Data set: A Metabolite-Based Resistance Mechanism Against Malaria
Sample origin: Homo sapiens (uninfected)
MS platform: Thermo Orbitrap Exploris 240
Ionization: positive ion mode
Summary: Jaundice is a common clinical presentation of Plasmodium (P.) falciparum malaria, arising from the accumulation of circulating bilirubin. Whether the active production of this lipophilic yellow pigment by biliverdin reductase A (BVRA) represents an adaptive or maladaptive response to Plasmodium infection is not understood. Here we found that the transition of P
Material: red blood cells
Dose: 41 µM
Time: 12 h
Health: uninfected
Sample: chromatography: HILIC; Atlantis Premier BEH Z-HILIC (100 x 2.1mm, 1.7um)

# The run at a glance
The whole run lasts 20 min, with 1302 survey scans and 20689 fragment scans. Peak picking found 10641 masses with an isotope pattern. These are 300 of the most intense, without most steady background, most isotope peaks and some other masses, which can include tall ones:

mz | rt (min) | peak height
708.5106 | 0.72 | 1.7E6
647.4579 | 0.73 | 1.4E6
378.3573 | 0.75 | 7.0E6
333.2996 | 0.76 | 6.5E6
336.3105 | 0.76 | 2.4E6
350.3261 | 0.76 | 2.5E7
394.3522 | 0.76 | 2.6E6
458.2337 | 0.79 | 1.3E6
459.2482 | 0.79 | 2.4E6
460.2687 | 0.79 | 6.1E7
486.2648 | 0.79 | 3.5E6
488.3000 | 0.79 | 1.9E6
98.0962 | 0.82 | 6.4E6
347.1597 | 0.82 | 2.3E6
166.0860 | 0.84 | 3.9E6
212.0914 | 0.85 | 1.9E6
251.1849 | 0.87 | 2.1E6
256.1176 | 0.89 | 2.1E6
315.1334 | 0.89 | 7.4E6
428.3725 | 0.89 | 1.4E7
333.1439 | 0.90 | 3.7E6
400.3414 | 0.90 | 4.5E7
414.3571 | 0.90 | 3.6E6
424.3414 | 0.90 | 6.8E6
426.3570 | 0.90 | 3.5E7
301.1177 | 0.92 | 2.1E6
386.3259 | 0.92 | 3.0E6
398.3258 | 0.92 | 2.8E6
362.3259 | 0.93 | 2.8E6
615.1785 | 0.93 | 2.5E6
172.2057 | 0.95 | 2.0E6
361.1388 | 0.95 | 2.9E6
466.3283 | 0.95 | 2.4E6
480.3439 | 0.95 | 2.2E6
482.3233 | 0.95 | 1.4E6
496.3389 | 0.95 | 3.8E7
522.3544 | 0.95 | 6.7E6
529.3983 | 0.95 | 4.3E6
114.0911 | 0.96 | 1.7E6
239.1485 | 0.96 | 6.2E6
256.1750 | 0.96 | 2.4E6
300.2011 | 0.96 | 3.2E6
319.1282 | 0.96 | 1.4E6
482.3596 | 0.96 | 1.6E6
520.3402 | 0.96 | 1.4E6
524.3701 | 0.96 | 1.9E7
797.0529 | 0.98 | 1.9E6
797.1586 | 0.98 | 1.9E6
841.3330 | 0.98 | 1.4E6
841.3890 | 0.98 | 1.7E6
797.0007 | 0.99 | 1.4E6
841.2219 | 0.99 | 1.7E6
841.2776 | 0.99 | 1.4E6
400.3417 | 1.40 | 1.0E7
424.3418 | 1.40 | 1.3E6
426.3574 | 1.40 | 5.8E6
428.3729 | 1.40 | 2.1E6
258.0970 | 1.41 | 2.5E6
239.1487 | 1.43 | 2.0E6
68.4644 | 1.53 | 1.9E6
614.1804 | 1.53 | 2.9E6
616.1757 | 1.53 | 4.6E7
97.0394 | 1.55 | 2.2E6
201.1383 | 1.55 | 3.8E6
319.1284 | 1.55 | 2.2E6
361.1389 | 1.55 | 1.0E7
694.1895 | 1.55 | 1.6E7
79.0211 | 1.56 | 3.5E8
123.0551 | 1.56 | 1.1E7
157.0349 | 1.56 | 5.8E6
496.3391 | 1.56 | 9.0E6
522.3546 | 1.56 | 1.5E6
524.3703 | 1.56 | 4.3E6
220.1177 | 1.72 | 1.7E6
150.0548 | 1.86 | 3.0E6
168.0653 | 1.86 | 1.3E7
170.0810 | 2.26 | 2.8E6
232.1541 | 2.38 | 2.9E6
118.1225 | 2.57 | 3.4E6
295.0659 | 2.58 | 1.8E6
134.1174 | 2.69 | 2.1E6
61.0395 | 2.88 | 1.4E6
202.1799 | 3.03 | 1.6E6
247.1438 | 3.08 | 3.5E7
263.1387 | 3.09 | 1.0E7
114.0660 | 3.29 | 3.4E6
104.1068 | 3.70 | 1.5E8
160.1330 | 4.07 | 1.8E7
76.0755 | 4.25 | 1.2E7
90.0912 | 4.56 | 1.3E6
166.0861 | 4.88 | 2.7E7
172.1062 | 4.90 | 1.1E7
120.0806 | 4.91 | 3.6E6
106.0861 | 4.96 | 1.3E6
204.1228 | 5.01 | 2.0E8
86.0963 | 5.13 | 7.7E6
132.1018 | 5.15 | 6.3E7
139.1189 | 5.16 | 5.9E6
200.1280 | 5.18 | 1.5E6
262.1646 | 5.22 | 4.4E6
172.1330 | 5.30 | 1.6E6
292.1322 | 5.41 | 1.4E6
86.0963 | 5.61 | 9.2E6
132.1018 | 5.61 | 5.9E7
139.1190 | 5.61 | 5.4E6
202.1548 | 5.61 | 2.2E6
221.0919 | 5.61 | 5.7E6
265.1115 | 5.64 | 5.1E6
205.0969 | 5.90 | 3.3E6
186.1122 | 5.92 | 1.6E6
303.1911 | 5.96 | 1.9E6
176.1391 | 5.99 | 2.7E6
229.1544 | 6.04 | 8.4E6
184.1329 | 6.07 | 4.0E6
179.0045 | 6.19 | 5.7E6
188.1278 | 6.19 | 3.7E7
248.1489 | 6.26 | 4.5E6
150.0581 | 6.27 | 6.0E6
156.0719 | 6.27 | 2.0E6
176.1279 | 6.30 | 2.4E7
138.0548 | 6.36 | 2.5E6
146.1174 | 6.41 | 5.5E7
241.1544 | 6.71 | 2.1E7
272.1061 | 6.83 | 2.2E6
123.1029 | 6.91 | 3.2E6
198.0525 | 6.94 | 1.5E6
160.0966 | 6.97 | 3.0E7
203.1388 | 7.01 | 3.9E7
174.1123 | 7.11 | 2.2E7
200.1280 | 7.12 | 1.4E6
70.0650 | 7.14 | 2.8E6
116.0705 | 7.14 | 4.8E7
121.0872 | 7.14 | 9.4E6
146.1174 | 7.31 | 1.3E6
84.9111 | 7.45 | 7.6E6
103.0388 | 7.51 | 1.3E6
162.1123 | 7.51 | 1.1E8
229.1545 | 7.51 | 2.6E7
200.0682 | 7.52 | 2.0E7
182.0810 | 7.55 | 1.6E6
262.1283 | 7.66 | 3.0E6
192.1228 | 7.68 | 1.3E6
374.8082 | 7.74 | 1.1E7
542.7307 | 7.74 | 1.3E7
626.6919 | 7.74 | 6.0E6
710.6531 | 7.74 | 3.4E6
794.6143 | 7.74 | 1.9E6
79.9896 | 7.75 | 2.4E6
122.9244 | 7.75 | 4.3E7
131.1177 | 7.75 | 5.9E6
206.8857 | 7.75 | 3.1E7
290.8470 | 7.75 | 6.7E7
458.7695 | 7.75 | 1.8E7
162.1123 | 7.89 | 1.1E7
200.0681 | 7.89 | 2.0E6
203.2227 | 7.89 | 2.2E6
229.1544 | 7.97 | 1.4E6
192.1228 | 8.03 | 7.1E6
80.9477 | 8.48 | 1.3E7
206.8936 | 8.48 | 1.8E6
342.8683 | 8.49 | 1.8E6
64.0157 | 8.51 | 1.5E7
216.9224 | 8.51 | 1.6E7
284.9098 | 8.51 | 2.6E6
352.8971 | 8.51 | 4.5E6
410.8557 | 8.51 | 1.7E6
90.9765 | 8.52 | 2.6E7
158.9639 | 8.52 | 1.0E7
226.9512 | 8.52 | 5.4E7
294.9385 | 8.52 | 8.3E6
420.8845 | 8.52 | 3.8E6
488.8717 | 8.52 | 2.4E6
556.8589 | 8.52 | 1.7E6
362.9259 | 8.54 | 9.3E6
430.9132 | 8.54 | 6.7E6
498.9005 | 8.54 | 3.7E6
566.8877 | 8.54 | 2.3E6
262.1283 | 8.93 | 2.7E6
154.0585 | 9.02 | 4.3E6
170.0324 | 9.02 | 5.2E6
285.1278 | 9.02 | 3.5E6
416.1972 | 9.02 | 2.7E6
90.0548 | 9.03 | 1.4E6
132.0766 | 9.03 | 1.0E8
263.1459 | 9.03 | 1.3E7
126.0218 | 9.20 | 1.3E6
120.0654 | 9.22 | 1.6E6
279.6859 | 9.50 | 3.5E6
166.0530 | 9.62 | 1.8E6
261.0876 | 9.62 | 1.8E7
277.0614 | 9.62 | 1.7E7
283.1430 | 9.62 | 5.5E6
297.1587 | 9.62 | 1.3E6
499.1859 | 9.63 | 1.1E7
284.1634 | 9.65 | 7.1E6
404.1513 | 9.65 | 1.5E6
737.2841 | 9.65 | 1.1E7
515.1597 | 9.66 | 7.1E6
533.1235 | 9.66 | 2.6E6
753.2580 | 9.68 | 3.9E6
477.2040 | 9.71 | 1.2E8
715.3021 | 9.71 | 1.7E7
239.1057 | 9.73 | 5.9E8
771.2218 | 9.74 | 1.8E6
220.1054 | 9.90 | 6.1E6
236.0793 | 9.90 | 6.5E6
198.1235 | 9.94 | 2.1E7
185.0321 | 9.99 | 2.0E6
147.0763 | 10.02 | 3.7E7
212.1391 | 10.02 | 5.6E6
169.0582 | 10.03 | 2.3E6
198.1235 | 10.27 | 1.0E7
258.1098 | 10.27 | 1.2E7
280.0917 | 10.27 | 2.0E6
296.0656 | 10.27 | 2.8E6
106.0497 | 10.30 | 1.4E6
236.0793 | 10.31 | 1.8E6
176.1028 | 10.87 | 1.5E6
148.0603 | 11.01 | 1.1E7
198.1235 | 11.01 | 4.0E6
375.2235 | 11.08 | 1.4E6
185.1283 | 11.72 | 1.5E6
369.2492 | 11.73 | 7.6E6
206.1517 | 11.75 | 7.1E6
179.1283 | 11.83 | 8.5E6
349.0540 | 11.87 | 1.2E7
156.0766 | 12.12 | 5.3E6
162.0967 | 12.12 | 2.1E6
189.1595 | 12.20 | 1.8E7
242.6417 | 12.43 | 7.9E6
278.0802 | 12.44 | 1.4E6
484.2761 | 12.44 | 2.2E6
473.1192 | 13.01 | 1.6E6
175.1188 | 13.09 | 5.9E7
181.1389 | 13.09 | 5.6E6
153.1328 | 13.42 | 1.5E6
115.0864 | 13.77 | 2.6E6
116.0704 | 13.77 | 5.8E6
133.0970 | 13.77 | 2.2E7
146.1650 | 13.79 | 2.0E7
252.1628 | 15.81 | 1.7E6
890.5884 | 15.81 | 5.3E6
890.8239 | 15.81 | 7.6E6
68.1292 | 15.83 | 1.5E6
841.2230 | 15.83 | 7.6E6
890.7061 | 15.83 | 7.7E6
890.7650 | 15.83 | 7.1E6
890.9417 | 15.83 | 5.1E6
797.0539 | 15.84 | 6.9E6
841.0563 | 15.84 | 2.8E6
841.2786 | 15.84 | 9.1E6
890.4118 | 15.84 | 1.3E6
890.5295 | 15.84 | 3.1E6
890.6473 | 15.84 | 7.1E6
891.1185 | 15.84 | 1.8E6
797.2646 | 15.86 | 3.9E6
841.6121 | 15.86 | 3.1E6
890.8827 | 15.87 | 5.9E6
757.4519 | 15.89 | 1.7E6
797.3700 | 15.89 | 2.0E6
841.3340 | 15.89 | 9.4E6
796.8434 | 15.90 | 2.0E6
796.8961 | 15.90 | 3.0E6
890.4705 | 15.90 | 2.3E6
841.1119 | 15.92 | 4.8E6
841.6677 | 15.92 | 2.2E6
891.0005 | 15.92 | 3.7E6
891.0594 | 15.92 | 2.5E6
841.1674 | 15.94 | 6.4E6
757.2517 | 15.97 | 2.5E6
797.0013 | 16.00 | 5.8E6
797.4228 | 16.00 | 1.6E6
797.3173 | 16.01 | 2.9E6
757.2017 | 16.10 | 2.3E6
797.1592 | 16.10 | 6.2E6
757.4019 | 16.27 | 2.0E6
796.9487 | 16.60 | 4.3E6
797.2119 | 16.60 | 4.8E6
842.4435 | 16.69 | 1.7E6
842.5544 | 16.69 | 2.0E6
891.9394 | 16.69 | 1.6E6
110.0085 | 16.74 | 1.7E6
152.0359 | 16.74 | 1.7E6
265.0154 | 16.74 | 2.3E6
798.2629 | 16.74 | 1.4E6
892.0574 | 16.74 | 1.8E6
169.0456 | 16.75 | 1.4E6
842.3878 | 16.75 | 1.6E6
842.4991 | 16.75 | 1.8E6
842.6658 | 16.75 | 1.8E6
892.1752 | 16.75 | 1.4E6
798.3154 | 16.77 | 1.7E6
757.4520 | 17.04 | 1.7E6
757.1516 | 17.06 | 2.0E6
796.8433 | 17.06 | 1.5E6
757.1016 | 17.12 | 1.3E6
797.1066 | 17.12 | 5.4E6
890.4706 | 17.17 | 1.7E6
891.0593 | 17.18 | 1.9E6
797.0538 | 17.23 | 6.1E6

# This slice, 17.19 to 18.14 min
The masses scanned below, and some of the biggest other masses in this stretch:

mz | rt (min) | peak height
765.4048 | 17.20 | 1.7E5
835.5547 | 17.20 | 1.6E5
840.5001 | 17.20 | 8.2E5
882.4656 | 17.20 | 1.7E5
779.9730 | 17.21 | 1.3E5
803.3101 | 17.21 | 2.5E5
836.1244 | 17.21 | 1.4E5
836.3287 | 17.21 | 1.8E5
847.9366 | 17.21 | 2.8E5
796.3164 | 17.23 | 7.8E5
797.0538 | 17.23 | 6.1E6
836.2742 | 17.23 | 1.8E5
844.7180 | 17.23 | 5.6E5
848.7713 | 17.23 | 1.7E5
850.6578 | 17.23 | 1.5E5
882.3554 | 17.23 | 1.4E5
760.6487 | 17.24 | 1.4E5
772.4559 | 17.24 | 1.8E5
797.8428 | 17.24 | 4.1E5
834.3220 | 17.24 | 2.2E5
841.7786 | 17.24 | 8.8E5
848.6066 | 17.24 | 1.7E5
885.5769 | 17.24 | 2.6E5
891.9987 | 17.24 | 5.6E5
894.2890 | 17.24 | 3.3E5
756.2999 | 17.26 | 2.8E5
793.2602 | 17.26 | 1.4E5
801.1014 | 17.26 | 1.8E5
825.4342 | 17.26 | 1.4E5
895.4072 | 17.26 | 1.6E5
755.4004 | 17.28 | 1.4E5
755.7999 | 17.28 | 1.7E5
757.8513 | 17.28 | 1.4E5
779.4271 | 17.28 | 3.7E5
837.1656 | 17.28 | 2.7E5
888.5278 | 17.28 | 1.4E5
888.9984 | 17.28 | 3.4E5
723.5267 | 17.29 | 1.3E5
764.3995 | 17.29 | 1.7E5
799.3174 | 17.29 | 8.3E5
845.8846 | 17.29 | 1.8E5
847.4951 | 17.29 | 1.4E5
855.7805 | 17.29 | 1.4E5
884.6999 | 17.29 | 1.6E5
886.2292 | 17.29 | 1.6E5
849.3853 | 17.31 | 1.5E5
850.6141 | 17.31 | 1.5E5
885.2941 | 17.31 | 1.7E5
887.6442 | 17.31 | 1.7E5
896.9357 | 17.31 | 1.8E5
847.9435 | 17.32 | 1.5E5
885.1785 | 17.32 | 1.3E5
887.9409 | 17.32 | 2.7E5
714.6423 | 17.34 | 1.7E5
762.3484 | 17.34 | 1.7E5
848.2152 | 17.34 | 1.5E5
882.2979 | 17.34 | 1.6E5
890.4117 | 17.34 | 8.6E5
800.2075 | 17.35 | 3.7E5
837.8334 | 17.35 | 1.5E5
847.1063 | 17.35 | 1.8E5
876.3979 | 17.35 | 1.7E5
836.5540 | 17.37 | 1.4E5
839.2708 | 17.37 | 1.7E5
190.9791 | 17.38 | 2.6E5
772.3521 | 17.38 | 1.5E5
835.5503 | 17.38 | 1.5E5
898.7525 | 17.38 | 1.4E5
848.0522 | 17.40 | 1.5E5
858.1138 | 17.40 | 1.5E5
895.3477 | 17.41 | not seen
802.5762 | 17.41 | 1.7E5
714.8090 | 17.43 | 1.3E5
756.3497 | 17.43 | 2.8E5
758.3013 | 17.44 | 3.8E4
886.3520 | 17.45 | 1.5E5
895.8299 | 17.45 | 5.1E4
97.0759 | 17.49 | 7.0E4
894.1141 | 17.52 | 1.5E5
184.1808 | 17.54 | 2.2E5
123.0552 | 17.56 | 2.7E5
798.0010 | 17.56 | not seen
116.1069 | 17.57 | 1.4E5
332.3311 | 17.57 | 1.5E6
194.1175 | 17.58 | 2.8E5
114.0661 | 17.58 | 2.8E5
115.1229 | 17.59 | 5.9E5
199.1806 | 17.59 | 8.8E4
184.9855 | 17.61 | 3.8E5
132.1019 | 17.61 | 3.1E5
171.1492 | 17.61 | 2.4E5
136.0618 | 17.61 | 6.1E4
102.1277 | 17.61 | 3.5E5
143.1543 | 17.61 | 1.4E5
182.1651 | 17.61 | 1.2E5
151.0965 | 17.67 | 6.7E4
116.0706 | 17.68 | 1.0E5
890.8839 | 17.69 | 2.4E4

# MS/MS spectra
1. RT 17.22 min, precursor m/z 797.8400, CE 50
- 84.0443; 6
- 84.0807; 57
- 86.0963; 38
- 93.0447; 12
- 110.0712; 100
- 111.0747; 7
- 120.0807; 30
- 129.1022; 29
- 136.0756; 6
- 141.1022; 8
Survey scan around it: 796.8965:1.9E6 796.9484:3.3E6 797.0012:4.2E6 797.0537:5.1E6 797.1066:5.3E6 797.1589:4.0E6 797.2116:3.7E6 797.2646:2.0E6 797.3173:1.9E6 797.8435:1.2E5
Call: By mass alone: 141.1022 C7H13N2O+, 136.0756 C8H10NO+, 129.1022 C6H13N2O+, 120.0807 C8H10N+, 110.0712 C5H8N3+, 93.0447 C5H5N2+, 86.0963 C5H12N+, 84.0807 C5H10N+, 84.0443 C4H6NO+. The spectrum may be mixed.

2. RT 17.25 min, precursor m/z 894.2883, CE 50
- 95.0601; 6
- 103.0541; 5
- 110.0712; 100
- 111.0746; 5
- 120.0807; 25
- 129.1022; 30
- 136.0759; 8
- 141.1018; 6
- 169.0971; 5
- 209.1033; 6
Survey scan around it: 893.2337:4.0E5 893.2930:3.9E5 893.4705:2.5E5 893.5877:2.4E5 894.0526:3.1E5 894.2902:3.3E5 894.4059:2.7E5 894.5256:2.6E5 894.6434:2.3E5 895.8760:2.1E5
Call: By mass alone: 169.0971 C8H13N2O2+, 141.1018 C7H13N2O+, 136.0759 C8H10NO+, 129.1022 C6H13N2O+, 120.0807 C8H10N+, 110.0712 C5H8N3+, 95.0601 C5H7N2+. The spectrum may be mixed.

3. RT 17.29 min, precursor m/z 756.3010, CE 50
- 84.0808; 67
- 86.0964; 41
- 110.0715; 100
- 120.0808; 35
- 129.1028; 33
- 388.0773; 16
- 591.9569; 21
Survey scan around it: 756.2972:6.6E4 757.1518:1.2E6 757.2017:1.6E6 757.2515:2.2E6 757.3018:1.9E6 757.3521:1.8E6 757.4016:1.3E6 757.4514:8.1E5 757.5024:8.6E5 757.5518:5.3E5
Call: By mass alone: 120.0808 C8H10N+, 110.0715 C5H8N3+, 86.0964 C5H12N+, 84.0808 C5H10N+. The spectrum may be mixed.

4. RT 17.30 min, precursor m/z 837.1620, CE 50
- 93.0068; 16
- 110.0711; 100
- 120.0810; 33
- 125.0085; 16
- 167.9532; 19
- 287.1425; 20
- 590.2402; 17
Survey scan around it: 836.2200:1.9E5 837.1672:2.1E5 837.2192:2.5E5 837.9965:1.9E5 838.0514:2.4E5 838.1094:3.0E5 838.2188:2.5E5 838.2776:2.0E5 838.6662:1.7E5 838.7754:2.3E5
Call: By mass alone: 120.0810 C8H10N+, 110.0711 C5H8N3+. The spectrum may be mixed.

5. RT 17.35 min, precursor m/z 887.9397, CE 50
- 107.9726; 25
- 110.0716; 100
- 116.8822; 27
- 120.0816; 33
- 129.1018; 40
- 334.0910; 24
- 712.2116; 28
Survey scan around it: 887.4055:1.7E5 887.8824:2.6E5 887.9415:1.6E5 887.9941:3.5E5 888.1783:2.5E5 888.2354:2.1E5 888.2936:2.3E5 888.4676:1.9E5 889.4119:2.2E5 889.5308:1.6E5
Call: By mass alone: 129.1018 C6H13N2O+, 110.0716 C5H8N3+. The spectrum may be mixed.

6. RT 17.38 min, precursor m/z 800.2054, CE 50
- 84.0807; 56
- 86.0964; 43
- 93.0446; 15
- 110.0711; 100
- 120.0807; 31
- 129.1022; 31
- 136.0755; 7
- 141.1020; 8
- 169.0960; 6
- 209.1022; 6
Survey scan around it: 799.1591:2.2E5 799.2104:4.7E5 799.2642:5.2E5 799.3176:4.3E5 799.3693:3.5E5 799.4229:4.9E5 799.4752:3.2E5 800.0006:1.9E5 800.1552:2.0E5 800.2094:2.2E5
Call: By mass alone: 141.1020 C7H13N2O+, 136.0755 C8H10NO+, 129.1022 C6H13N2O+, 120.0807 C8H10N+, 110.0711 C5H8N3+, 93.0446 C5H5N2+, 86.0964 C5H12N+, 84.0807 C5H10N+. The spectrum may be mixed.

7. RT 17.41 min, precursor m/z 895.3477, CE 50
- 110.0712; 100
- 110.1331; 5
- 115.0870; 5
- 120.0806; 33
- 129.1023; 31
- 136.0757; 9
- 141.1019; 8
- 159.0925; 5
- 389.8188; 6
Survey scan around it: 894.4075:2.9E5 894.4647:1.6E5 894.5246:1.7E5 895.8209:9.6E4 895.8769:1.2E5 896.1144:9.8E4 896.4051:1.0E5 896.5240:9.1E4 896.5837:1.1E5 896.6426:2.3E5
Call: By mass alone: 141.1019 C7H13N2O+, 136.0757 C8H10NO+, 129.1023 C6H13N2O+, 120.0806 C8H10N+, 115.0870 C5H11N2O+, 110.0712 C5H8N3+.

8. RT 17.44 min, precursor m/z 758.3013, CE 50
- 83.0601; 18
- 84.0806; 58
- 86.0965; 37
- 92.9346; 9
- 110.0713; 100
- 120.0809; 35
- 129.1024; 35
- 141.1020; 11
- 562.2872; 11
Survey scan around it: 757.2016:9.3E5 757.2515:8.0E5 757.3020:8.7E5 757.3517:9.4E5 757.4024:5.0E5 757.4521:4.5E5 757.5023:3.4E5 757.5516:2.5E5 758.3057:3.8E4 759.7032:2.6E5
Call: By mass alone: 141.1020 C7H13N2O+, 129.1024 C6H13N2O+, 120.0809 C8H10N+, 110.0713 C5H8N3+, 86.0965 C5H12N+, 84.0806 C5H10N+, 83.0601 C4H7N2+. The spectrum may be mixed.

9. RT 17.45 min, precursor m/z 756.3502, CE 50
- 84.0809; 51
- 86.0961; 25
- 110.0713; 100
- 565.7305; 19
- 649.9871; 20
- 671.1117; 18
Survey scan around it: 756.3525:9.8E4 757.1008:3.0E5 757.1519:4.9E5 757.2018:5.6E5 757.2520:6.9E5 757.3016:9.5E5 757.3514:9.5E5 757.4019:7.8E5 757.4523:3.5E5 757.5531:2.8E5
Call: By mass alone: 110.0713 C5H8N3+, 86.0961 C5H12N+, 84.0809 C5H10N+. The spectrum may be mixed.

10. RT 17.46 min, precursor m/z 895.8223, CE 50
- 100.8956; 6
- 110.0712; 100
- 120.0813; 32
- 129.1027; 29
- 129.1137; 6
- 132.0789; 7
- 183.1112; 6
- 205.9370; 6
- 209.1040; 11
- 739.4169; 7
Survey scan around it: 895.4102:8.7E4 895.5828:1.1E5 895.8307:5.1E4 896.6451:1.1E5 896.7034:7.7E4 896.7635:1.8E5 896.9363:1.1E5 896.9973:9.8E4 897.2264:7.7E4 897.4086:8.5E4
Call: By mass alone: 129.1137 C5H13N4+, 110.0712 C5H8N3+. The spectrum may be mixed.

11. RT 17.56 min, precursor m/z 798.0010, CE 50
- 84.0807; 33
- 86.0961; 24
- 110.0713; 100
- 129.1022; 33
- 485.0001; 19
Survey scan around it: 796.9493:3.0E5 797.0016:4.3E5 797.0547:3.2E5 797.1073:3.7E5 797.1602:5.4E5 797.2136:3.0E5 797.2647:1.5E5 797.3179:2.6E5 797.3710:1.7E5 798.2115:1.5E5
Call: By mass alone: 129.1022 C6H13N2O+, 110.0713 C5H8N3+, 86.0961 C5H12N+, 84.0807 C5H10N+.

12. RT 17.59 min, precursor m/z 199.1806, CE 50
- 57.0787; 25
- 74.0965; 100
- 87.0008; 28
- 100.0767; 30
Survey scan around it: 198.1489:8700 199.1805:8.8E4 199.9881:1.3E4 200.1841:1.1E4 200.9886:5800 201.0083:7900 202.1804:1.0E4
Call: Ion C11H23N2O+, likely [M+H]+ of C11H22N2O; structure open. A better scan would help confirm this. Confidence 0.85.
Chance of each structure for C11H22N2O [M+H]+:
  3-cyclohexyl-1,1-diethylurea, CCN(CC)C(=O)NC1CCCCC1, p=0.35
  not listed, p=0.65
Peak assignments:
  m/z 74.0965 C4H12N+

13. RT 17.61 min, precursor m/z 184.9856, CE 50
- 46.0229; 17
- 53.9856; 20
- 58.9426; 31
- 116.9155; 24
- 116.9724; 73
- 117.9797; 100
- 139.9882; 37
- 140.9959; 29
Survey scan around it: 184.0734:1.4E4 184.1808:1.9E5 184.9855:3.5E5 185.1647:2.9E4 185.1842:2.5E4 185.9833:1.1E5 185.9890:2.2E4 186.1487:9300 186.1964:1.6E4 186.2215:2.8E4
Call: Reads as inorganic or metal-containing ion. Confidence 0.80.

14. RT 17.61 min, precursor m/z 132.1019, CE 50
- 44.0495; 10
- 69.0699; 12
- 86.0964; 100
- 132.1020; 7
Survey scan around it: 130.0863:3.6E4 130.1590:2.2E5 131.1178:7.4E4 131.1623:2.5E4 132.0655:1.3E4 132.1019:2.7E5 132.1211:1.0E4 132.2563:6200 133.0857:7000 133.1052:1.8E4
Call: Likely Leucine, CC(C)CC(N)C(=O)O or a close isomer (C6H13NO2, [M+H]+). Confidence 0.82. Class: Carboxylic acids and derivatives.
Peak assignments:
  m/z 44.0495 C2H6N+
  m/z 69.0699 C5H9+
  m/z 86.0964 C5H12N+
  m/z 132.1020 precursor

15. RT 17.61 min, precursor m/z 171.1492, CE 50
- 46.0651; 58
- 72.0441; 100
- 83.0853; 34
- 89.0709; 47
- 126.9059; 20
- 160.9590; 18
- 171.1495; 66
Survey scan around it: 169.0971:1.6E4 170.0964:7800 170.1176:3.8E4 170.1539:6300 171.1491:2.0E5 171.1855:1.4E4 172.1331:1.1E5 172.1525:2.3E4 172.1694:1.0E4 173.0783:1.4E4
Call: [M+H]+ of C9H18N2O, probably 3-Cyclohexyl-1,1-dimethylurea, CN(C)C(=O)NC1CCCCC1. Confidence 0.90.
Chance of each structure for C9H18N2O [M+H]+:
  3-Cyclohexyl-1,1-dimethylurea, CN(C)C(=O)NC1CCCCC1, p=0.90
  not listed, p=0.10
Peak assignments:
  m/z 46.0651 C2H8N+
  m/z 72.0441 C3H6NO+
  m/z 83.0853 C6H11+ (*C1CCCCC1)
  m/z 89.0709 C3H9N2O+
  m/z 171.1495 precursor

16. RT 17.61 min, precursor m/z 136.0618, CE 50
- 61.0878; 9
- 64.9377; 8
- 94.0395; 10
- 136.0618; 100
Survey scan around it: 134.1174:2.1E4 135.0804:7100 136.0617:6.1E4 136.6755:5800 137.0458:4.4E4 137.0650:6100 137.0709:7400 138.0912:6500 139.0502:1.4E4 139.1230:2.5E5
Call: Best ion formula, uncertain: C5H6N5+.

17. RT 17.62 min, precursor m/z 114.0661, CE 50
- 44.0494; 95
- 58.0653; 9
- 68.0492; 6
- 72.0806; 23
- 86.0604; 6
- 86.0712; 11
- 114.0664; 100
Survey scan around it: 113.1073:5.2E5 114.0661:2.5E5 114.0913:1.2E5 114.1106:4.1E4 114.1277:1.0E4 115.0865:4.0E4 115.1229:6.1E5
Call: [M+H]+ of C4H7N3O, probably Creatinine, CN1CC(=O)NC1=N. Confidence 0.87. Class: Carboxylic acids and derivatives.
Chance of each structure for C4H7N3O [M+H]+:
  Creatinine, CN1CC(=O)NC1=N, p=0.87
  not listed, p=0.13
Peak assignments:
  m/z 44.0494 C2H6N+
  m/z 58.0653 C3H8N+
  m/z 86.0712 C3H8N3+
  m/z 114.0664 precursor

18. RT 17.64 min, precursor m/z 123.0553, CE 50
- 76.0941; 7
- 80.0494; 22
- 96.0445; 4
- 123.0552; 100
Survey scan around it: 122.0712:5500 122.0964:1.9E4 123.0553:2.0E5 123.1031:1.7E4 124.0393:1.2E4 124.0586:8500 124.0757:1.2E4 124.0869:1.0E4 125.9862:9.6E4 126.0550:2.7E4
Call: [M+H]+ of C6H6N2O; best candidate, uncertain: Nicotinamide, NC(=O)c1cccnc1. Confidence 0.60.
Chance of each structure for C6H6N2O [M+H]+:
  Nicotinamide, NC(=O)c1cccnc1, p=0.60
  Isonicotinamide, NC(=O)c1ccncc1, p=0.13
  not listed, p=0.27
Peak assignments:
  m/z 80.0494 C5H6N+
  m/z 96.0445 C5H6NO+
  m/z 123.0552 precursor

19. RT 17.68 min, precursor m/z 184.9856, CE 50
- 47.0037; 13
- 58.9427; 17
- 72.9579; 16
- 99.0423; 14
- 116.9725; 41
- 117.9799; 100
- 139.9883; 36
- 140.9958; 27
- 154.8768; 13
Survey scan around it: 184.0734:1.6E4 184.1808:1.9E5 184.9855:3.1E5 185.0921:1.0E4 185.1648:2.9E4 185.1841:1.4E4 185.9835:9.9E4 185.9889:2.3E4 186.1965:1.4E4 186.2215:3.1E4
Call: Reads as inorganic or metal-containing ion. Confidence 0.80.

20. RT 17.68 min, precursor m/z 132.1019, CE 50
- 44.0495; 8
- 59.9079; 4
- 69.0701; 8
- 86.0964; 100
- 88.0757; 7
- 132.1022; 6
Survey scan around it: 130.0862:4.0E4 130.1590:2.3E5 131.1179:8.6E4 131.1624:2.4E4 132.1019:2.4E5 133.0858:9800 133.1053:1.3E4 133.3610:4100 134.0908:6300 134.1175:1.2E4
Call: Ion C6H14NO2+, likely [M+H]+ of C6H13NO2; structure open. Confidence 0.83. Class: Carboxylic acids and derivatives.
Chance of each structure for C6H13NO2 [M+H]+:
  Leucine, CC(C)CC(N)C(=O)O, p=0.34
  not listed, p=0.66
Peak assignments:
  m/z 44.0495 C2H6N+
  m/z 69.0701 C5H9+
  m/z 86.0964 C5H12N+
  m/z 88.0757 C4H10NO+
  m/z 132.1022 precursor

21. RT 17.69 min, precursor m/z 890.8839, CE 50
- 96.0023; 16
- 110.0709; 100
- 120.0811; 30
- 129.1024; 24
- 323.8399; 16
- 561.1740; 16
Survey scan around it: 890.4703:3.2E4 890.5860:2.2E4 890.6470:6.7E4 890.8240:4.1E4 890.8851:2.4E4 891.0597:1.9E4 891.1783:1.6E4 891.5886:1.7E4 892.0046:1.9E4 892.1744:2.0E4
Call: By mass alone: 129.1024 C6H13N2O+, 120.0811 C8H10N+, 110.0709 C5H8N3+. The spectrum may be mixed.

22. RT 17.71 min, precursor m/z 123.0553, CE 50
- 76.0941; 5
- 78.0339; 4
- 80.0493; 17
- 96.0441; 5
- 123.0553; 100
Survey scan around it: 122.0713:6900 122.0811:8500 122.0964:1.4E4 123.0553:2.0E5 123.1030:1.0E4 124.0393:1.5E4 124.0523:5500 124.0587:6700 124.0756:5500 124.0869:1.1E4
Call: Ion C6H7N2O+, likely [M+H]+ of C6H6N2O; structure open. Confidence 0.89.
Chance of each structure for C6H6N2O [M+H]+:
  Nicotinamide, NC(=O)c1cccnc1, p=0.48
  Isonicotinamide, NC(=O)c1ccncc1, p=0.11
  not listed, p=0.41
Peak assignments:
  m/z 78.0339 C5H4N+
  m/z 80.0493 C5H6N+
  m/z 96.0441 C5H6NO+
  m/z 123.0553 precursor

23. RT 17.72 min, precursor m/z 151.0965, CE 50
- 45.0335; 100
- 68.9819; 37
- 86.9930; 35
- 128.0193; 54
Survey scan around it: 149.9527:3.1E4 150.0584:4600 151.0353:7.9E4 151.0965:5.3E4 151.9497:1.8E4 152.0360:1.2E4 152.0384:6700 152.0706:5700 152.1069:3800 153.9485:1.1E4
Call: Ion C6H15O4+, likely [M+H]+ of C6H14O4; structure open. Much of the strong signal is not assigned to this ion. The spectrum may be mixed.

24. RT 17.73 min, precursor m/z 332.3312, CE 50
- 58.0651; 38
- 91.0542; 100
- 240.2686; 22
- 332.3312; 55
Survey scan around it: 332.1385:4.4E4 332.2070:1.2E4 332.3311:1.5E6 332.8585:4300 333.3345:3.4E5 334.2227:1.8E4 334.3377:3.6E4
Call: [M]+ of C23H42N: Benzyl-dimethyl-tetradecylammonium, CCCCCCCCCCCCCC[N+](C)(C)Cc1ccccc1, or an isomer much like it. Confidence 0.96. Class: Benzene and substituted derivatives.
Peak assignments:
  m/z 58.0651 C3H8N+
  m/z 91.0542 C7H7+
  m/z 240.2686 C16H34N+
  m/z 332.3312 precursor

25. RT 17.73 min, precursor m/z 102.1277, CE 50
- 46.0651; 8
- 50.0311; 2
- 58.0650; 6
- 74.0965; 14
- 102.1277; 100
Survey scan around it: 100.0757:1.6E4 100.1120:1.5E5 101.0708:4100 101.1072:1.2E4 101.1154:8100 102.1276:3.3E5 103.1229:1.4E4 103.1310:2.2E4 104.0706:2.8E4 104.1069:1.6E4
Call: [M+H]+ of C6H15N, probably Triethylamine, CCN(CC)CC. Confidence 0.71.
Chance of each structure for C6H15N [M+H]+:
  Triethylamine, CCN(CC)CC, p=0.71
  not listed, p=0.29
Peak assignments:
  m/z 46.0651 C2H8N+
  m/z 58.0650 C3H8N+
  m/z 74.0965 C4H12N+
  m/z 102.1277 precursor

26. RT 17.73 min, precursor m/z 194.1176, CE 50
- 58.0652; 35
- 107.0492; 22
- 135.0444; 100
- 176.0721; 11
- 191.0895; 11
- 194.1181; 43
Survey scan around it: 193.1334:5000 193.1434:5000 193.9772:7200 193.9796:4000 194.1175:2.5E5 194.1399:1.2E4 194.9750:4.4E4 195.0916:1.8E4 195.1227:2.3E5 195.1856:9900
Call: Mass differences fit C3H9N to 135.0444. By mass alone: 107.0492 C7H7O+, 58.0652 C3H8N+.

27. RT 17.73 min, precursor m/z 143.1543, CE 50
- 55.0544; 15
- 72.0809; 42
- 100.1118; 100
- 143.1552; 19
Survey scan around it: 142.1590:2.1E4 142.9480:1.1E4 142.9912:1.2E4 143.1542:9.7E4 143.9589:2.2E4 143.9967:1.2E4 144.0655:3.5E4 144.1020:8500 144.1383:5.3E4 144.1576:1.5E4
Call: The ion is C8H19N2+. Confidence 1.00.
Peak assignments:
  m/z 55.0544 C4H7+
  m/z 72.0809 C4H10N+
  m/z 100.1118 C6H14N+
  m/z 143.1552 precursor

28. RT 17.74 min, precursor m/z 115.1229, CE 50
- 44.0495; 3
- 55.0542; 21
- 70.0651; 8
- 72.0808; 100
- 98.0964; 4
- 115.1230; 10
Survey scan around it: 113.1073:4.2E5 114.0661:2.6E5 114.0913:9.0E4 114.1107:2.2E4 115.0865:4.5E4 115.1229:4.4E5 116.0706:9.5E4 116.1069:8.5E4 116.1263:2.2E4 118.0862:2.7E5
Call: Ion C6H15N2+, likely [M+H]+ of C6H14N2; structure open. Confidence 0.74.
Chance of each structure for C6H14N2 [M+H]+:
  2,4,5-trimethylimidazolidine, CC1NC(C)C(C)N1, p=0.05
  2-methyl-1,3-diazepane, CC1NCCCCN1, p=0.04
  N'-ethenylbutane-1,4-diamine, C=CNCCCCN, p=0.04
  2-(aziridin-1-yl)-2-methylpropan-1-amine, CC(C)(CN)N1CC1, p=0.03
  not listed, p=0.84
Peak assignments:
  m/z 55.0542 C4H7+
  m/z 70.0651 C4H8N+
  m/z 72.0808 C4H10N+
  m/z 98.0964 C6H12N+
  m/z 115.1230 precursor

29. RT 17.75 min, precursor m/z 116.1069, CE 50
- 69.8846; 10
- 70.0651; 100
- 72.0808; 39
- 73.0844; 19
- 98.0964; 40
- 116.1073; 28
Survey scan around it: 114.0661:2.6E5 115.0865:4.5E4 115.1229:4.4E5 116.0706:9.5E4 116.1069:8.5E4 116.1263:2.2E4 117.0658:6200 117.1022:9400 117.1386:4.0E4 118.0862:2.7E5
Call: The ion is C6H14NO+. Confidence 1.00.
Peak assignments:
  m/z 70.0651 C4H8N+
  m/z 72.0808 C4H10N+
  m/z 98.0964 C6H12N+
  m/z 116.1073 precursor

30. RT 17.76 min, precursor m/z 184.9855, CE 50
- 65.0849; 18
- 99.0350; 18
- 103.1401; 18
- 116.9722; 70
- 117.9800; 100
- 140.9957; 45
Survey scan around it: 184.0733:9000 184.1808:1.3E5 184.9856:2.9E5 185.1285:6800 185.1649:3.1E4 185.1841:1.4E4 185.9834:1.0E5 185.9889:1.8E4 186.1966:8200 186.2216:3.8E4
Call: Reads as inorganic or metal-containing ion. Confidence 0.80.

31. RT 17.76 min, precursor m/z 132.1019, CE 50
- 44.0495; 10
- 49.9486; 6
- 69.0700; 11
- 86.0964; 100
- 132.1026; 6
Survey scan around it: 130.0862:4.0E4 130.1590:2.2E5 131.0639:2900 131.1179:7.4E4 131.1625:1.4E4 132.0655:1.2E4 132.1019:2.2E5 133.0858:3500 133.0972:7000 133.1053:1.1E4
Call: Likely Leucine, CC(C)CC(N)C(=O)O or a close isomer (C6H13NO2, [M+H]+). Confidence 0.82. Class: Carboxylic acids and derivatives.
Peak assignments:
  m/z 44.0495 C2H6N+
  m/z 69.0700 C5H9+
  m/z 86.0964 C5H12N+
  m/z 132.1026 precursor

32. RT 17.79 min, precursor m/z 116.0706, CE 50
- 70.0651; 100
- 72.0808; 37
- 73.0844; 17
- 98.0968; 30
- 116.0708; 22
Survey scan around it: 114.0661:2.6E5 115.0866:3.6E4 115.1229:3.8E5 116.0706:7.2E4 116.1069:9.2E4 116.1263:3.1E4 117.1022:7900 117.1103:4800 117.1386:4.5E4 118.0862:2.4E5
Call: C5H9NO2, seen as [M+H]+; assigned to Proline, O=C(O)C1CCCN1. Confidence 0.93. Class: Carboxylic acids and derivatives.
Chance of each structure for C5H9NO2 [M+H]+:
  Proline, O=C(O)C1CCCN1, p=0.93
  not listed, p=0.07
Peak assignments:
  m/z 70.0651 C4H8N+ pyrrolinium (proline/pyrrolidine immonium)
  m/z 72.0808 C4H10N+
  m/z 116.0708 precursor

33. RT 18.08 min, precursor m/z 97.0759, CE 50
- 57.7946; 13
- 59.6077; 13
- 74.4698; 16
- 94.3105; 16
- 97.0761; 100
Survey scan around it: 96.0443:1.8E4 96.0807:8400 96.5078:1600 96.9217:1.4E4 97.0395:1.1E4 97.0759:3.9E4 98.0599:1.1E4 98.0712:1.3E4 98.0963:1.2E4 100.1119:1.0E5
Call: The ion is C5H9N2+. A better scan would help confirm this.

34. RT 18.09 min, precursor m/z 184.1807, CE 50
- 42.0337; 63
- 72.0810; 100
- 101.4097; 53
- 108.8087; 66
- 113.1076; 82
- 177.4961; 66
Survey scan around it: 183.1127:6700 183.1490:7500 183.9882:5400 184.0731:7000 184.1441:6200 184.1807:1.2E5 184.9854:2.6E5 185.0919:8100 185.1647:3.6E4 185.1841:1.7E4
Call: Ion C10H22N3+, likely [M+H]+ of C10H21N3; structure open. Confidence 0.73.
Peak assignments:
  m/z 42.0337 C2H4N+
  m/z 72.0810 C4H10N+
  m/z 113.1076 C6H13N2+

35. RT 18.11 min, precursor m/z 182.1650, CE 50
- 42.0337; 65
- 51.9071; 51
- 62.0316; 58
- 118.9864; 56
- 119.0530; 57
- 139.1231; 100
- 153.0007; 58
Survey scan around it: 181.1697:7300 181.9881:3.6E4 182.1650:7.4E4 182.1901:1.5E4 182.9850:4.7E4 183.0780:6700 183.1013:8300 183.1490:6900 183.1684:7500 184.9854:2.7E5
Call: The ion is C10H20N3+. A better scan would help confirm this. Much of the strong signal is not assigned to this ion. The spectrum may be mixed.

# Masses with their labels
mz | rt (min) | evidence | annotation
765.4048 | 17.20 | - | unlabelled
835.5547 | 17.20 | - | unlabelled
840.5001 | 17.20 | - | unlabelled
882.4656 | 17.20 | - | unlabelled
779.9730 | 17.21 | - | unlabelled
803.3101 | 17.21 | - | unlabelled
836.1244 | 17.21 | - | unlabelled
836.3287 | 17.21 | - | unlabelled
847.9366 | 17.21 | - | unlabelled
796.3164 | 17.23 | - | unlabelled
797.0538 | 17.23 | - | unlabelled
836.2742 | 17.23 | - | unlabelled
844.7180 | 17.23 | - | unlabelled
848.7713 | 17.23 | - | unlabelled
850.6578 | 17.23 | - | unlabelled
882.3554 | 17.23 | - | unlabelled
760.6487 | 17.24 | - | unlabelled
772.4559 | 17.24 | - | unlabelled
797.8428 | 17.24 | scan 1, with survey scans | probably an isotope peak of 796.8433
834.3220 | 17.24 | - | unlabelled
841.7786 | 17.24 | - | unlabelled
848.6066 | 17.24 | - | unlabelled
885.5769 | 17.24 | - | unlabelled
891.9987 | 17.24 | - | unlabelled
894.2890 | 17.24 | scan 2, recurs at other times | unlabelled (perhaps background, or a peak's tail)
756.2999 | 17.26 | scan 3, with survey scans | probably an isotope peak of 755.7999
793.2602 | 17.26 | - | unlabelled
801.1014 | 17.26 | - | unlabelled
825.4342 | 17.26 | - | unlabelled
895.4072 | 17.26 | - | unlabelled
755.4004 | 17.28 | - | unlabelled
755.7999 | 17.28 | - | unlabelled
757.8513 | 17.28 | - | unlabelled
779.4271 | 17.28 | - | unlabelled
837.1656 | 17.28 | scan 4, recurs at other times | unlabelled (perhaps background, or a peak's tail)
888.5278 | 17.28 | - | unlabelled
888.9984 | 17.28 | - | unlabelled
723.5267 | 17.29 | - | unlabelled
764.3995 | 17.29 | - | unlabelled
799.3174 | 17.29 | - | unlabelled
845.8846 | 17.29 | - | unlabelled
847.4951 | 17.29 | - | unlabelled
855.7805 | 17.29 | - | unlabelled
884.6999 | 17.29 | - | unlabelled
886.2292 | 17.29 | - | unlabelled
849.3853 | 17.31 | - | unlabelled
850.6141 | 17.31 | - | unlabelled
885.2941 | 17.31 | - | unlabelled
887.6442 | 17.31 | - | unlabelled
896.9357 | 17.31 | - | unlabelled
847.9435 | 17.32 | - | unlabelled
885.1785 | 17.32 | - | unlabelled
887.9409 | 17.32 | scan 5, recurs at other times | unlabelled (perhaps background, or a peak's tail)
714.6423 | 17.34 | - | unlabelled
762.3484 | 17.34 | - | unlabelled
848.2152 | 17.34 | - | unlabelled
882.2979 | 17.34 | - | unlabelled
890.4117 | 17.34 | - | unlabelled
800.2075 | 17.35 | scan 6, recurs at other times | unlabelled (perhaps background, or a peak's tail)
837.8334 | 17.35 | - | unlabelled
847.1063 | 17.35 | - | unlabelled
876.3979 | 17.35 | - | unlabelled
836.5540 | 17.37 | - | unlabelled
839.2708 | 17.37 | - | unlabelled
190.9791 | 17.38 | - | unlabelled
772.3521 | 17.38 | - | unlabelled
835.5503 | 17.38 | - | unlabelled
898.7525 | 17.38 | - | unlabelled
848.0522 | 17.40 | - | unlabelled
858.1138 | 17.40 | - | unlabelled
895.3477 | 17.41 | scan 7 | unlabelled
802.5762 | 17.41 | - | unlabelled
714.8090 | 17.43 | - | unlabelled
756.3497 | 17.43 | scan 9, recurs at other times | unlabelled (perhaps background, or a peak's tail)
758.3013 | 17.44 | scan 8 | unlabelled
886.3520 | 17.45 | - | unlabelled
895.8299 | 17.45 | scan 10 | unlabelled
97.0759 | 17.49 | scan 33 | probably C5H9N2+
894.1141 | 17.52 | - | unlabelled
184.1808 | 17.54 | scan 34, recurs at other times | probably C10H21N3 [M+H]+ (perhaps background, or a peak's tail)
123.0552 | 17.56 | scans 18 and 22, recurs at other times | tentatively Nicotinamide, C6H6N2O [M+H]+ (perhaps background, or a peak's tail)
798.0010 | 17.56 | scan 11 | unlabelled
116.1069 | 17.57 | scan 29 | C6H14NO+
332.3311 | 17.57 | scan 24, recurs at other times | Benzyl-dimethyl-tetradecylammonium or an isomer, C23H42N [M]+, usually a lab contaminant (perhaps background, or a peak's tail)
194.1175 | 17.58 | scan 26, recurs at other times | unlabelled (perhaps background, or a peak's tail)
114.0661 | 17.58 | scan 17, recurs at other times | likely Creatinine, C4H7N3O [M+H]+ (perhaps background, or a peak's tail)
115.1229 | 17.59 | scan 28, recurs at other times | probably C6H14N2 [M+H]+ (perhaps background, or a peak's tail)
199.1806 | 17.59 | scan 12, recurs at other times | probably C11H22N2O [M+H]+ (perhaps background, or a peak's tail)
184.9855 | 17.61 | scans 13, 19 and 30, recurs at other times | probably an inorganic or metal-containing ion (perhaps background, or a peak's tail)
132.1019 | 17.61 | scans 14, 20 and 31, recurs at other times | likely Leucine or an isomer, C6H13NO2 [M+H]+ (perhaps background, or a peak's tail)
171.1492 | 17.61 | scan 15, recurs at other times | likely 3-Cyclohexyl-1,1-dimethylurea, C9H18N2O [M+H]+ (perhaps background, or a peak's tail)
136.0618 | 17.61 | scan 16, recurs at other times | tentatively C5H6N5+ (perhaps background, or a peak's tail)
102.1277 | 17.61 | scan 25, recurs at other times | likely Triethylamine, C6H15N [M+H]+, usually a lab contaminant (perhaps background, or a peak's tail)
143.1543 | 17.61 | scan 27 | C8H19N2+
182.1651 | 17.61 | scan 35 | probably C10H20N3+ (the spectrum may be mixed)
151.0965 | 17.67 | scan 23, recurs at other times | probably C6H14O4 [M+H]+ (the spectrum may be mixed) (perhaps background, or a peak's tail)
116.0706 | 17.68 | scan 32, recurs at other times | Proline, C5H9NO2 [M+H]+ (perhaps background, or a peak's tail)
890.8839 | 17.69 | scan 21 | unlabelled